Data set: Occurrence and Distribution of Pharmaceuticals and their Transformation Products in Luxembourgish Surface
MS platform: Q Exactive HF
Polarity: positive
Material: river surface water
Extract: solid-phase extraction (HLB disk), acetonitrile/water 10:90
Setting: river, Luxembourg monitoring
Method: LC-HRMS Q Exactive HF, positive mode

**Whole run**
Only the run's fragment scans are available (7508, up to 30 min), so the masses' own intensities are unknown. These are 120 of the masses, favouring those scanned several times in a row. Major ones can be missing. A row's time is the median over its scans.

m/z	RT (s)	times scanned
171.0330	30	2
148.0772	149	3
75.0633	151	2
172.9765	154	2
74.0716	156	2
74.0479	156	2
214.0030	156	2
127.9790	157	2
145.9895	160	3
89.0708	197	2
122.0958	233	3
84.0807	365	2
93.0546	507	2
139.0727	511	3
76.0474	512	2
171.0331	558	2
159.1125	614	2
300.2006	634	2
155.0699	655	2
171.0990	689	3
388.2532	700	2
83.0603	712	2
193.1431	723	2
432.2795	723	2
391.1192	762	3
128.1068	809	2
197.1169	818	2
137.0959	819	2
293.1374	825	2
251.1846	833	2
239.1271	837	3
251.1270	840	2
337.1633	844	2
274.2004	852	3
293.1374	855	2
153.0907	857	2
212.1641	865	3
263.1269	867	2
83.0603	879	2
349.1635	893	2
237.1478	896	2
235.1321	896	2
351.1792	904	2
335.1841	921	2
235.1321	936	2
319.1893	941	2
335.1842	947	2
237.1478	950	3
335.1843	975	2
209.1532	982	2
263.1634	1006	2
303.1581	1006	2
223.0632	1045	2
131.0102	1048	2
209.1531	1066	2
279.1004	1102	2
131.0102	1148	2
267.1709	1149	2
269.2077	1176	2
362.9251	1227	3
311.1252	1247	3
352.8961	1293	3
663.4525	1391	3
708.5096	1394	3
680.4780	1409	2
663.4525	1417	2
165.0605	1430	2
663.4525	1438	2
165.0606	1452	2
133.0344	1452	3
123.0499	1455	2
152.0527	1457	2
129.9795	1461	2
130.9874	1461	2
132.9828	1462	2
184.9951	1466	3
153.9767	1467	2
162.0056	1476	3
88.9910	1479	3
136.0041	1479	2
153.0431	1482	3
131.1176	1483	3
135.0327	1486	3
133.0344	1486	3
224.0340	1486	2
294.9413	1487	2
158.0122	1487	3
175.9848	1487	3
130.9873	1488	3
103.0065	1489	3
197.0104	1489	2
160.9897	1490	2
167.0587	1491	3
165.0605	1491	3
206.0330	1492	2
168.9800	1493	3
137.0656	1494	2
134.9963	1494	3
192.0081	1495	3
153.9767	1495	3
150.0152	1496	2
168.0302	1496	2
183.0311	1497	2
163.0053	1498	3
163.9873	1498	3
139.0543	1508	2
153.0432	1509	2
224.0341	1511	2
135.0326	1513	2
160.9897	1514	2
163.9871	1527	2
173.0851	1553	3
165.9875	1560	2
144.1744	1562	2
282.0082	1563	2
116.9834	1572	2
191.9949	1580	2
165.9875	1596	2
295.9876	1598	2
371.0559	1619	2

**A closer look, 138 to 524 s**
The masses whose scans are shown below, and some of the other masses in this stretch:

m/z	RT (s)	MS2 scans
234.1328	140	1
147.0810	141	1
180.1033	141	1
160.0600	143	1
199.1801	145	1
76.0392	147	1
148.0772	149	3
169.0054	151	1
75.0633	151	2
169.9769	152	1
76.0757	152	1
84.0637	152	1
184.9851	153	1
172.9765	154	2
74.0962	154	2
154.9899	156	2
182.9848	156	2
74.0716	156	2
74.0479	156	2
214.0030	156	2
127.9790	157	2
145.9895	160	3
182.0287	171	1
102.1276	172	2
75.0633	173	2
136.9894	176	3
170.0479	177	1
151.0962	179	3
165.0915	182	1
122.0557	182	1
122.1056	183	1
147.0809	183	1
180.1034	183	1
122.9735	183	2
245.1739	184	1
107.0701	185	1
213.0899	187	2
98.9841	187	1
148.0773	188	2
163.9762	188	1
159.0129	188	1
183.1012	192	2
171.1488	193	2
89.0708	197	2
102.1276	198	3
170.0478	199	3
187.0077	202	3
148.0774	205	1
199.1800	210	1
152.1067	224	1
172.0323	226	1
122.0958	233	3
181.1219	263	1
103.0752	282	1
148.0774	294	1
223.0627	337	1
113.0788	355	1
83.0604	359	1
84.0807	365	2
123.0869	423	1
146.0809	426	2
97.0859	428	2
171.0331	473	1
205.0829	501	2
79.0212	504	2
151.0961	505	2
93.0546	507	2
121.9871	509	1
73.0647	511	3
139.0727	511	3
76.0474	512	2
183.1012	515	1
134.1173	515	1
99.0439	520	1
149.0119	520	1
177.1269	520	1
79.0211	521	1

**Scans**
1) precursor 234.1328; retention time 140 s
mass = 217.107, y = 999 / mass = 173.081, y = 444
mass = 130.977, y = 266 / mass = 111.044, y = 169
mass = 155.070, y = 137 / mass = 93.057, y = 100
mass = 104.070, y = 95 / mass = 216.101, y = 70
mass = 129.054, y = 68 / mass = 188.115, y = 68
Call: Best ion formula, uncertain: C10H20NO5+.
Peaks:
m/z 111.044 C6H7O2+
m/z 129.054 C6H9O3+
m/z 155.070 C8H11O3+
m/z 173.081 C8H13O4+ (C2H7NO lost)
m/z 217.107 C10H17O5+ (NH3 lost)

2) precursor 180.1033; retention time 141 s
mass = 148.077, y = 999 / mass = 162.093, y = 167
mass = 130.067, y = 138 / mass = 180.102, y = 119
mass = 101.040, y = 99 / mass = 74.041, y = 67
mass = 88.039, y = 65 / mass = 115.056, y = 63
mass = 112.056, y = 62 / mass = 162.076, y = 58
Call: Losses from the precursor: H2O to 162.093, CH4O to 148.077. Fragments with one fitting formula: 88.039 C3H6NO2+. Formula: undetermined. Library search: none.

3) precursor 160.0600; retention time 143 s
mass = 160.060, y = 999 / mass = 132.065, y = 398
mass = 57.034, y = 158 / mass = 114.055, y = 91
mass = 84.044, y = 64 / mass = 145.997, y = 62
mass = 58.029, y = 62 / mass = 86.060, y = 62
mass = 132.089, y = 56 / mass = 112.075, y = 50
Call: Composition C6H10NO4+; not identified further.
Peaks:
m/z 57.034 C3H5O+
m/z 58.029 C2H4NO+
m/z 84.044 C4H6NO+ (C2H4O3 lost)
m/z 86.060 C4H8NO+ (C2H2O3 lost)
m/z 114.055 C5H8NO2+ (CH2O2 lost)
m/z 132.065 C5H10NO3+ (CO lost)
m/z 160.060 C6H10NO4+ (precursor)

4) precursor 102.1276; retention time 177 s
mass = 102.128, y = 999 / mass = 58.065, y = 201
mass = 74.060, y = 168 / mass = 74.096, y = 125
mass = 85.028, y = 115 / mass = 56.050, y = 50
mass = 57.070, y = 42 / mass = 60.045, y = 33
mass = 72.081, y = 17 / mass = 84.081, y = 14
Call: Tentatively Triethylamine, CCN(CC)CC (C6H15N, [M+H]+). Likely class: Organonitrogen compounds.
Peaks:
m/z 57.070 C4H9+ (C2H7N lost)
m/z 58.065 C3H8N+ (C3H8 lost)
m/z 72.081 C4H10N+ (C2H6 lost)
m/z 74.096 C4H12N+ (C2H4 lost)
m/z 102.128 C6H16N+ (precursor)
Possible structures for C6H15N [M+H]+ (probability):
Triethylamine, CCN(CC)CC: 0.56
not listed: 0.44

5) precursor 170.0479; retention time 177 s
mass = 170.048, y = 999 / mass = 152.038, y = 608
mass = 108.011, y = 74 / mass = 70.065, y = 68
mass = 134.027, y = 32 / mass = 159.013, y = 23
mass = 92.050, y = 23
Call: Tentatively 2-(2-hydroxyethylamino)ethanesulfonic acid, O=S(=O)(O)CCNCCO (C4H11NO4S, [M+H]+). Likely class: Organic sulfonic acids and derivatives.
Peaks:
m/z 70.065 C4H8N+
m/z 108.011 C2H6NO2S+ (C2H6O2 lost)
m/z 134.027 C4H8NO2S+ (2 H2O lost)
m/z 152.038 C4H10NO3S+ (H2O lost)
m/z 170.048 C4H12NO4S+ (precursor)
Possible structures for C4H11NO4S [M+H]+ (probability):
2-(2-hydroxyethylamino)ethanesulfonic acid, O=S(=O)(O)CCNCCO: 0.58
not listed: 0.42

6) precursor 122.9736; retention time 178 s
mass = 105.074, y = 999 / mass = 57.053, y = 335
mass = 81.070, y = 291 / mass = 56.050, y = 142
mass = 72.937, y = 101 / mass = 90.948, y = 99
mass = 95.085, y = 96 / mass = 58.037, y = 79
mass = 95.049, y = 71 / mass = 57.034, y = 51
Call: Formula: undetermined. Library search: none.

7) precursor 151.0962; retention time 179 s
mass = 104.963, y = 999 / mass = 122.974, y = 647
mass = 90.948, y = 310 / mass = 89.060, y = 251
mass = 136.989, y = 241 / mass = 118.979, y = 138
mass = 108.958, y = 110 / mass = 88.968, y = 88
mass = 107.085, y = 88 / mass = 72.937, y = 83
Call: C6H15O4+; most likely C6H14O4 as [M+H]+. No structure assigned. Some main peaks are unassigned, so the spectrum may be mixed.

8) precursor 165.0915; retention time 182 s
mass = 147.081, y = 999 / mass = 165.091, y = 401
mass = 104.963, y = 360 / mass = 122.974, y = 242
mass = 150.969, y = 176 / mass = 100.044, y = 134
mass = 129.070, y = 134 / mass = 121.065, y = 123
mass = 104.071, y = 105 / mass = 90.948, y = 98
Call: C10H13O2+; most likely C10H12O2 as [M+H]+. No structure assigned.
Peaks:
m/z 121.065 C8H9O+ (C2H4O lost)
m/z 129.070 C10H9+ (2 H2O lost)
m/z 147.081 C10H11O+ (H2O lost)
m/z 165.091 C10H13O2+ (precursor)

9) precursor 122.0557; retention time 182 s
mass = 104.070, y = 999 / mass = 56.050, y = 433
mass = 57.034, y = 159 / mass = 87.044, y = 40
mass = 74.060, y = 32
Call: Fragments with one fitting formula: 56.050 C3H6N+. Formula: undetermined. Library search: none.

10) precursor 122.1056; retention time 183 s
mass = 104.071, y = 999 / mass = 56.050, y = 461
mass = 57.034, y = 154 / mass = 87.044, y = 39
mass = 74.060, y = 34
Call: Formula: undetermined. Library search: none.

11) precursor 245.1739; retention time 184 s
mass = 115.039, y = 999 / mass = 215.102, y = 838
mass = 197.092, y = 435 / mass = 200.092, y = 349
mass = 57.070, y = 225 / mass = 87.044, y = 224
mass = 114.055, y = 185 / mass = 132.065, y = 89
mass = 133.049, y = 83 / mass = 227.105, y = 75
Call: Best ion formula, uncertain: C13H25O4+.

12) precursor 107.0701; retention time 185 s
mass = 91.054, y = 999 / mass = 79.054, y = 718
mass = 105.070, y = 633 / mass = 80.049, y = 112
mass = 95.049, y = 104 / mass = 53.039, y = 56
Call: Best ion formula, uncertain: C4H11O3+. This spectrum alone may not be enough to confirm it.

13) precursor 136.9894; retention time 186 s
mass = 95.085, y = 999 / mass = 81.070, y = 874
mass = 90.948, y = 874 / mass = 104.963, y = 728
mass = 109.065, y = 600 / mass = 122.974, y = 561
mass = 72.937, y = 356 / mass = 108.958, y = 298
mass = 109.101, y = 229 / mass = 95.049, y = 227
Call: Reads as iron adduct ion (FeC2H9O3+).

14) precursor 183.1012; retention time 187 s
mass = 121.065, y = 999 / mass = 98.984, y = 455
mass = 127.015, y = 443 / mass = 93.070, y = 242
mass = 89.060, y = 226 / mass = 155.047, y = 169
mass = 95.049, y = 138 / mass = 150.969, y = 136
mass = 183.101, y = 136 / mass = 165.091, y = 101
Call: C10H15O3+; most likely C10H14O3 as [M+H]+. No structure assigned.
Peaks:
m/z 89.060 C4H9O2+ (C6H6O lost)
m/z 93.070 C7H9+ (C3H6O3 lost)
m/z 95.049 C6H7O+ (C4H8O2 lost)
m/z 121.065 C8H9O+ (C2H6O2 lost)
m/z 165.091 C10H13O2+ (H2O lost)
m/z 183.101 C10H15O3+ (precursor)
Possible structures for C10H14O3 [M+H]+ (probability):
2-(2-phenoxyethoxy)ethanol, OCCOCCOc1ccccc1: 0.23
not listed: 0.77

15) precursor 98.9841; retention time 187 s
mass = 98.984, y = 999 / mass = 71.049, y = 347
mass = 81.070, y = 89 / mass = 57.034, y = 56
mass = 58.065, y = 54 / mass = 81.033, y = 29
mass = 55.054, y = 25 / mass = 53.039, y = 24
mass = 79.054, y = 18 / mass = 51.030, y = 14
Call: Formula: undetermined. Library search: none.

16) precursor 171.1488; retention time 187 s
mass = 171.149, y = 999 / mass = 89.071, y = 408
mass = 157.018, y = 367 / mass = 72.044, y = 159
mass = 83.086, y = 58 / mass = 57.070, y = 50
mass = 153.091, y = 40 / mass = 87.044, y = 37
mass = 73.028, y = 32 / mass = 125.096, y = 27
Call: Tentatively 3-Cyclohexyl-1,1-dimethylurea, CN(C)C(=O)NC1CCCCC1 or a related isomer (C9H18N2O, [M+H]+).
Peaks:
m/z 57.070 C4H9+
m/z 72.044 C3H6NO+ (C6H13N lost)
m/z 83.086 C6H11+ (C3H8N2O lost)
m/z 89.071 C3H9N2O+ (C6H10 lost)
m/z 125.096 C8H13O+ (CH6N2 lost)
m/z 171.149 C9H19N2O+ (precursor)
Possible structures for C9H18N2O [M+H]+ (probability):
3-Cyclohexyl-1,1-dimethylurea, CN(C)C(=O)NC1CCCCC1: 0.29
not listed: 0.71

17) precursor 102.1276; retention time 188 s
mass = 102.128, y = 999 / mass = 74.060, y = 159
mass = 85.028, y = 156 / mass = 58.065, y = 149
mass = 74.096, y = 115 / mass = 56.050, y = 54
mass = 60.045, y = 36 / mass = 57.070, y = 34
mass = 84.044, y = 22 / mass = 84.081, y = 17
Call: Composition C6H16N+; not identified further.

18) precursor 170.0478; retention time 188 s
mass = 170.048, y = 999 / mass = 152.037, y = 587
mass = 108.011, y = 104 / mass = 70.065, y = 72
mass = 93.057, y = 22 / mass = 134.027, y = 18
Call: Tentatively 2-(2-hydroxyethylamino)ethanesulfonic acid, O=S(=O)(O)CCNCCO (C4H11NO4S, [M+H]+). Likely class: Organic sulfonic acids and derivatives.
Peaks:
m/z 70.065 C4H8N+
m/z 108.011 C2H6NO2S+ (C2H6O2 lost)
m/z 152.037 C4H10NO3S+ (H2O lost)
m/z 170.048 C4H12NO4S+ (precursor)
Possible structures for C4H11NO4S [M+H]+ (probability):
2-(2-hydroxyethylamino)ethanesulfonic acid, O=S(=O)(O)CCNCCO: 0.58
not listed: 0.42

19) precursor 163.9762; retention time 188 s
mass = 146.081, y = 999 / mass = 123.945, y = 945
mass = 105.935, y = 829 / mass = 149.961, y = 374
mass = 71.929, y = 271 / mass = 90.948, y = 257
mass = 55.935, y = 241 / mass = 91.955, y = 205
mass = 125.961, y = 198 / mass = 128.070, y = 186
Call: Reads as inorganic or metal-containing ion.

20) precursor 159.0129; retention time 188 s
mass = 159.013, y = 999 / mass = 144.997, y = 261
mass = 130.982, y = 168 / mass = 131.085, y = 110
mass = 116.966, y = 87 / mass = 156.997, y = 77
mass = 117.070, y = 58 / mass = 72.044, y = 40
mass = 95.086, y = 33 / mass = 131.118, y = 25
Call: Losses from the precursor: C2H4 to 130.982, C3H6 to 116.966. Formula: undetermined. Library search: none.

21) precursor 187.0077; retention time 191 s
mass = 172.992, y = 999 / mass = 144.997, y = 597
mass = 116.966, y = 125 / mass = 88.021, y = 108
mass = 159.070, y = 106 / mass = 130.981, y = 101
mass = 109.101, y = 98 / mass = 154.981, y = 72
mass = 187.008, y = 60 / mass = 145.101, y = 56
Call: Losses from the precursor: C2H2O to 144.997. Formula: undetermined. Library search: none.

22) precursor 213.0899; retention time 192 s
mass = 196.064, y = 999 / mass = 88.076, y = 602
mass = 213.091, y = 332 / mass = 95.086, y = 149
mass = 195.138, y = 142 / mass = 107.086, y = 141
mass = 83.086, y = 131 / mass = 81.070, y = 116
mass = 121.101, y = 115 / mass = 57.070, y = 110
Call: Losses from the precursor: NH3 to 196.064. Fragments with one fitting formula: 121.101 C9H13+, 107.086 C8H11+, 95.086 C7H11+, 88.076 C4H10NO+, 83.086 C6H11+, 81.070 C6H9+, 57.070 C4H9+. Candidate ion formulas, none certain: C6H17N2O4S+, score 0.22. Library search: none.

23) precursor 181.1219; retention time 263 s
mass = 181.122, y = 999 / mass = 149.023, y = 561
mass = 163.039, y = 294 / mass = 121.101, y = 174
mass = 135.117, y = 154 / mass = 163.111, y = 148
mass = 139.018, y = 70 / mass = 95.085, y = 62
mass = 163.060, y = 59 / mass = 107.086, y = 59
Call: Composition C11H17O2+; not identified further.

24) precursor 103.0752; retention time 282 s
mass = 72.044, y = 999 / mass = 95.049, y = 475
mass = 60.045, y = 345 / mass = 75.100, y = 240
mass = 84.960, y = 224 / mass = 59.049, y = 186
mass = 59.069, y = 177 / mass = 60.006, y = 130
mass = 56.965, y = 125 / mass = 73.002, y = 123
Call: C5H11O2+; most likely C5H10O2 as [M+H]+. No structure assigned.

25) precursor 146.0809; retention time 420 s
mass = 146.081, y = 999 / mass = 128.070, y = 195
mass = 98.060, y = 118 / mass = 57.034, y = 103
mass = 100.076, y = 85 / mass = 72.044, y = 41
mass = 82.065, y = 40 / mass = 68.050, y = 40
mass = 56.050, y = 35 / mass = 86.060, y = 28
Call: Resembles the [M+H-2H2O]+ spectrum of Glucosaminate (NC(C(=O)O)C(O)C(O)C(O)CO, m/z 160.0604); the precursor differs by +H2 -O. That gives C6H12NO3+. Treat the relationship as a lead only.
Peaks:
m/z 56.050 C3H6N+ (C3H6O3 lost)
m/z 57.034 C3H5O+ (C3H7NO2 lost)
m/z 68.050 C4H6N+ (C2H6O3 lost)
m/z 72.044 C3H6NO+ (C3H6O2 lost)
m/z 82.065 C5H8N+ (CH2O2 + H2O lost)
m/z 86.060 C4H8NO+ (C2H4O2 lost)
m/z 98.060 C5H8NO+ (CH4O2 lost)
m/z 100.076 C5H10NO+ (CH2O2 lost)
m/z 128.070 C6H10NO2+ (H2O lost)
m/z 146.081 C6H12NO3+ (precursor)

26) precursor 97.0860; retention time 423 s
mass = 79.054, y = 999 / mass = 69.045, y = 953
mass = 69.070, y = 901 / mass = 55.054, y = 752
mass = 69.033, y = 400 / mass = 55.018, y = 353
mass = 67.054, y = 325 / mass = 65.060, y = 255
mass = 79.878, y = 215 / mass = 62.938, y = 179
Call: Losses from the precursor: CH4O to 65.060. Formula: undetermined. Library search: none.

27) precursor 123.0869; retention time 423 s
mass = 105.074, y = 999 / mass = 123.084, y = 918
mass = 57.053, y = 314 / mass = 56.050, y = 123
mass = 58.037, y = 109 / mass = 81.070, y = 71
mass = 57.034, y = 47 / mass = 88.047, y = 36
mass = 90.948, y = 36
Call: Formula: undetermined. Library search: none.

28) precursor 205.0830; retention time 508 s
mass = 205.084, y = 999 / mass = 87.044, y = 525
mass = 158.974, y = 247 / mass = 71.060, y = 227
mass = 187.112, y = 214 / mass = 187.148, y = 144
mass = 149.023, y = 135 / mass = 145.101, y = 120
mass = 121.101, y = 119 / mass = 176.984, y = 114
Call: Composition C10H14NaO3+; not identified further. Another ion of the same compound would help confirm this.

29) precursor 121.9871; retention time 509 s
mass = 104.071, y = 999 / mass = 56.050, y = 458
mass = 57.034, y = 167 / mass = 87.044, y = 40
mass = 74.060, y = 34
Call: Formula: undetermined. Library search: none.

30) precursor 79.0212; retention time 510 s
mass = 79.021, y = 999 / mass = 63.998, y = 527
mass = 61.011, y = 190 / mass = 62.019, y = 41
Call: Best structure, with high confidence: Dimethyl sulfoxide, C[S+](C)[O-] (C2H6OS, [M+H]+).
Peaks:
m/z 61.011 C2H5S+ (H2O lost)
m/z 79.021 C2H7OS+ (precursor)
Possible structures for C2H6OS [M+H]+ (probability):
Dimethyl sulfoxide, C[S+](C)[O-]: 0.90
not listed: 0.10

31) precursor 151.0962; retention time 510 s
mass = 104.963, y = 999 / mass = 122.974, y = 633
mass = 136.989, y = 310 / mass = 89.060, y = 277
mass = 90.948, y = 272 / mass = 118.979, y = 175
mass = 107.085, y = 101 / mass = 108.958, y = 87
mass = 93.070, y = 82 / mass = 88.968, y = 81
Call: C6H15O4+; most likely C6H14O4 as [M+H]+. No structure assigned. Some main peaks are unassigned, so the spectrum may be mixed.

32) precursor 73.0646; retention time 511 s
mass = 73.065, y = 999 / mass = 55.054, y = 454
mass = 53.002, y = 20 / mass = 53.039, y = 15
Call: C4H9O+; most likely C4H8O as [M+H]+. No structure assigned. Likely class: Organooxygen compounds.
Peaks:
m/z 55.054 C4H7+ (H2O lost)
m/z 73.065 C4H9O+ (precursor)
Possible structures for C4H8O [M+H]+ (probability):
Butanone, CCC(C)=O: 0.47
2-methylpropanal, CC(C)C=O: 0.11
not listed: 0.42

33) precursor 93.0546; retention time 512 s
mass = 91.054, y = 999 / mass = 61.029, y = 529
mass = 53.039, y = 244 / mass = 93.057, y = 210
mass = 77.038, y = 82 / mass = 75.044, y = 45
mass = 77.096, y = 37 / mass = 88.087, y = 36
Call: C3H9O3+; most likely C3H8O3 as [M+H]+. No structure assigned.

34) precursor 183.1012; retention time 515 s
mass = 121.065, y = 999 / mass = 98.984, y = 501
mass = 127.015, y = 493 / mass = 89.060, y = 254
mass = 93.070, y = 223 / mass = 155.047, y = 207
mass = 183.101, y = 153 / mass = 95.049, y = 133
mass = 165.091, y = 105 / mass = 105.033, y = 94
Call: C10H15O3+; most likely C10H14O3 as [M+H]+. No structure assigned.
Peaks:
m/z 89.060 C4H9O2+ (C6H6O lost)
m/z 93.070 C7H9+ (C3H6O3 lost)
m/z 95.049 C6H7O+ (C4H8O2 lost)
m/z 105.033 C7H5O+
m/z 121.065 C8H9O+ (C2H6O2 lost)
m/z 165.091 C10H13O2+ (H2O lost)
m/z 183.101 C10H15O3+ (precursor)
Possible structures for C10H14O3 [M+H]+ (probability):
2-(2-phenoxyethoxy)ethanol, OCCOCCOc1ccccc1: 0.22
not listed: 0.78

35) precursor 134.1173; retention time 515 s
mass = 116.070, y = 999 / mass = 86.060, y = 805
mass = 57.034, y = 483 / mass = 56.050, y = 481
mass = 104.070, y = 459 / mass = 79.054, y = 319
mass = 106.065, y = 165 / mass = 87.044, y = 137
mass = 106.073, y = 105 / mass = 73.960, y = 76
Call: Composition C6H16NO2+; not identified further.
Peaks:
m/z 56.050 C3H6N+
m/z 57.034 C3H5O+
m/z 86.060 C4H8NO+
m/z 104.070 C4H10NO2+ (C2H6 lost)
Possible structures for C6H16NO2 [M]+ (probability):
bis(2-hydroxyethyl)-dimethylazanium, C[N+](C)(CCO)CCO: 0.13
not listed: 0.87

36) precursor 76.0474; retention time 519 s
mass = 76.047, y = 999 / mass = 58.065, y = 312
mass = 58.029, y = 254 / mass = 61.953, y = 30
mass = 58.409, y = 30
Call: Best ion formula, uncertain: C3H7O2+. The selected precursor is its M+1 isotope peak.

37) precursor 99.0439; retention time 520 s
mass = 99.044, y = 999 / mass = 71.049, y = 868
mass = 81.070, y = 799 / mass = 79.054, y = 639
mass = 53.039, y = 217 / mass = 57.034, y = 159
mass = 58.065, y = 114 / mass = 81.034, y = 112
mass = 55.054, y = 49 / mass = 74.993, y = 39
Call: Composition C5H7O2+; not identified further.

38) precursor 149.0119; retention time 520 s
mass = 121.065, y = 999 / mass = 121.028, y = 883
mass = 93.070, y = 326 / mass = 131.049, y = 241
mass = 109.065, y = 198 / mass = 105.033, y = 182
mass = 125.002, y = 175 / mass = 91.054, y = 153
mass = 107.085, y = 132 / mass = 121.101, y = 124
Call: Formula: undetermined. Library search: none.

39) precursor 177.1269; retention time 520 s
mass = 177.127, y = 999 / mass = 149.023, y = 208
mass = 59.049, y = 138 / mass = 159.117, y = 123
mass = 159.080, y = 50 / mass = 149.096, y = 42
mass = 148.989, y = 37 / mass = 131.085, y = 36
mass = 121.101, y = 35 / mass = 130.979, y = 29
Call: Composition C12H17O+; not identified further.
Peaks:
m/z 59.049 C3H7O+
m/z 121.101 C9H13+ (C3H4O lost)
m/z 131.085 C10H11+ (C2H6O lost)
m/z 149.096 C10H13O+ (C2H4 lost)
m/z 159.117 C12H15+ (H2O lost)
m/z 177.127 C12H17O+ (precursor)

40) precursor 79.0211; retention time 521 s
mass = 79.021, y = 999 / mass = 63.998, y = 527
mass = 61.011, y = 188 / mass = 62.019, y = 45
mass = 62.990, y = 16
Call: Best structure, with high confidence: Dimethyl sulfoxide, C[S+](C)[O-] (C2H6OS, [M+H]+).
Peaks:
m/z 61.011 C2H5S+ (H2O lost)
m/z 79.021 C2H7OS+ (precursor)
Possible structures for C2H6OS [M+H]+ (probability):
Dimethyl sulfoxide, C[S+](C)[O-]: 0.90
not listed: 0.10

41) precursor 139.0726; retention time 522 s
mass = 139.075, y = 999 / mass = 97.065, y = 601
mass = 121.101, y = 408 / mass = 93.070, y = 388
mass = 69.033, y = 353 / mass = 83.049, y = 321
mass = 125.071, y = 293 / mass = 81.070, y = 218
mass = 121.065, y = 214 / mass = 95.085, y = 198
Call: C8H11O2+; most likely C8H10O2 as [M+H]+. No structure assigned.
Peaks:
m/z 69.033 C4H5O+ (C4H6O lost)
m/z 81.070 C6H9+ (C2H2O2 lost)
m/z 83.049 C5H7O+ (C3H4O lost)
m/z 93.070 C7H9+ (CH2O2 lost)
m/z 95.085 C7H11+ (CO2 lost)
m/z 97.065 C6H9O+ (C2H2O lost)
m/z 121.065 C8H9O+ (H2O lost)
m/z 139.075 C8H11O2+ (precursor)

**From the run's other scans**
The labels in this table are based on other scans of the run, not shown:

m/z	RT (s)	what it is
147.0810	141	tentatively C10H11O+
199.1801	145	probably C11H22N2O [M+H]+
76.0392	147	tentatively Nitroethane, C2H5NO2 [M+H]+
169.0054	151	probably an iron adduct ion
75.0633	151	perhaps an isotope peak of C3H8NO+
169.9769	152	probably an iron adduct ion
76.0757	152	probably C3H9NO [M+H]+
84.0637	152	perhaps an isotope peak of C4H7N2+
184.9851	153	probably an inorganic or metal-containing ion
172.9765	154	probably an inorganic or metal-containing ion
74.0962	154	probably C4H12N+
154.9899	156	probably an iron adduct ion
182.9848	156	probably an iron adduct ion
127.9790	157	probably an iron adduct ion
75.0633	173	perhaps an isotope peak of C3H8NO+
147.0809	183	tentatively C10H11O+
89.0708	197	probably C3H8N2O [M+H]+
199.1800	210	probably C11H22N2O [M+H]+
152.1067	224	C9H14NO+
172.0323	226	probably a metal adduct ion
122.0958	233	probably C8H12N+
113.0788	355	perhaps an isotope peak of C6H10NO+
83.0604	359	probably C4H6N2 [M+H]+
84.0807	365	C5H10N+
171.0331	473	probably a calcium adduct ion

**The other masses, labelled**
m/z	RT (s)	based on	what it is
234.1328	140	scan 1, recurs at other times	tentatively C10H20NO5+ (perhaps background, or a peak's tail)
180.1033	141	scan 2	unknown
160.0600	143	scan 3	C6H10NO4+
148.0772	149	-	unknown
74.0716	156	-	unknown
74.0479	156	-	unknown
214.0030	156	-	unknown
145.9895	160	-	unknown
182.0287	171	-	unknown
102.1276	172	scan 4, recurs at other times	tentatively Triethylamine, C6H15N [M+H]+, usually a lab contaminant (perhaps background, or a peak's tail)
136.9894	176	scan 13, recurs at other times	probably an iron adduct ion (perhaps background, or a peak's tail)
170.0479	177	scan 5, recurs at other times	tentatively 2-(2-hydroxyethylamino)ethanesulfonic acid, C4H11NO4S [M+H]+ (perhaps background, or a peak's tail)
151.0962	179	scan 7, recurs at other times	probably C6H14O4 [M+H]+ (the spectrum may be mixed) (perhaps background, or a peak's tail)
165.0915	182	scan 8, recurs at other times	probably C10H12O2 [M+H]+ (perhaps background, or a peak's tail)
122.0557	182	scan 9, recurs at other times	unknown (perhaps background, or a peak's tail)
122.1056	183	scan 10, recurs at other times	unknown (perhaps background, or a peak's tail)
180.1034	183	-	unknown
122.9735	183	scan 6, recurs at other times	unknown (perhaps background, or a peak's tail)
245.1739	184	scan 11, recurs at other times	tentatively C13H25O4+ (perhaps background, or a peak's tail)
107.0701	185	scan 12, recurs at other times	tentatively C4H11O3+ (perhaps background, or a peak's tail)
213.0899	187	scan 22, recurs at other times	unknown (perhaps background, or a peak's tail)
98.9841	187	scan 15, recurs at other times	unknown (perhaps background, or a peak's tail)
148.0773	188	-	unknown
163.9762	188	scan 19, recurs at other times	probably an inorganic or metal-containing ion (perhaps background, or a peak's tail)
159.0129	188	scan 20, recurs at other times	unknown (perhaps background, or a peak's tail)
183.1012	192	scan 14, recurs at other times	probably C10H14O3 [M+H]+ (perhaps background, or a peak's tail)
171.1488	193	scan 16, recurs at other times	tentatively 3-Cyclohexyl-1,1-dimethylurea or an isomer, C9H18N2O [M+H]+ (perhaps background, or a peak's tail)
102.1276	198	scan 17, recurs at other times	probably C6H16N+ (perhaps background, or a peak's tail)
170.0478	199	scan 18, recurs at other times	tentatively 2-(2-hydroxyethylamino)ethanesulfonic acid, C4H11NO4S [M+H]+ (perhaps background, or a peak's tail)
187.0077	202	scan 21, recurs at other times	unknown (perhaps background, or a peak's tail)
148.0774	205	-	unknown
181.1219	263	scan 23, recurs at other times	probably C11H17O2+ (perhaps background, or a peak's tail)
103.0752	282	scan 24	probably C5H10O2 [M+H]+
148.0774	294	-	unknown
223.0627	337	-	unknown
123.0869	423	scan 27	unknown
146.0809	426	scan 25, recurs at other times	C6H12NO3+ (perhaps background, or a peak's tail)
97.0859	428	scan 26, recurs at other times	unknown (perhaps background, or a peak's tail)
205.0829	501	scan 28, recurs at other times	probably C10H14NaO3+ (perhaps background, or a peak's tail)
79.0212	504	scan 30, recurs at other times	Dimethyl sulfoxide, C2H6OS [M+H]+, usually a lab contaminant (perhaps background, or a peak's tail)
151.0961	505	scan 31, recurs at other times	probably C6H14O4 [M+H]+ (the spectrum may be mixed) (perhaps background, or a peak's tail)
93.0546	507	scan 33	probably C3H8O3 [M+H]+
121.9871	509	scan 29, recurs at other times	unknown (perhaps background, or a peak's tail)
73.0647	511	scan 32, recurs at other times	probably C4H8O [M+H]+ (perhaps background, or a peak's tail)
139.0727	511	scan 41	probably C8H10O2 [M+H]+
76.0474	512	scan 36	perhaps an isotope peak of C3H7O2+
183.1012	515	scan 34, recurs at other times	probably C10H14O3 [M+H]+ (perhaps background, or a peak's tail)
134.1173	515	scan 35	C6H16NO2+
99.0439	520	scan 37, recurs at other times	probably C5H7O2+ (perhaps background, or a peak's tail)
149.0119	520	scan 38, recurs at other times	unknown (perhaps background, or a peak's tail)
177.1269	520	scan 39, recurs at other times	C12H17O+ (perhaps background, or a peak's tail)
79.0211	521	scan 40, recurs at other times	Dimethyl sulfoxide, C2H6OS [M+H]+, usually a lab contaminant (perhaps background, or a peak's tail)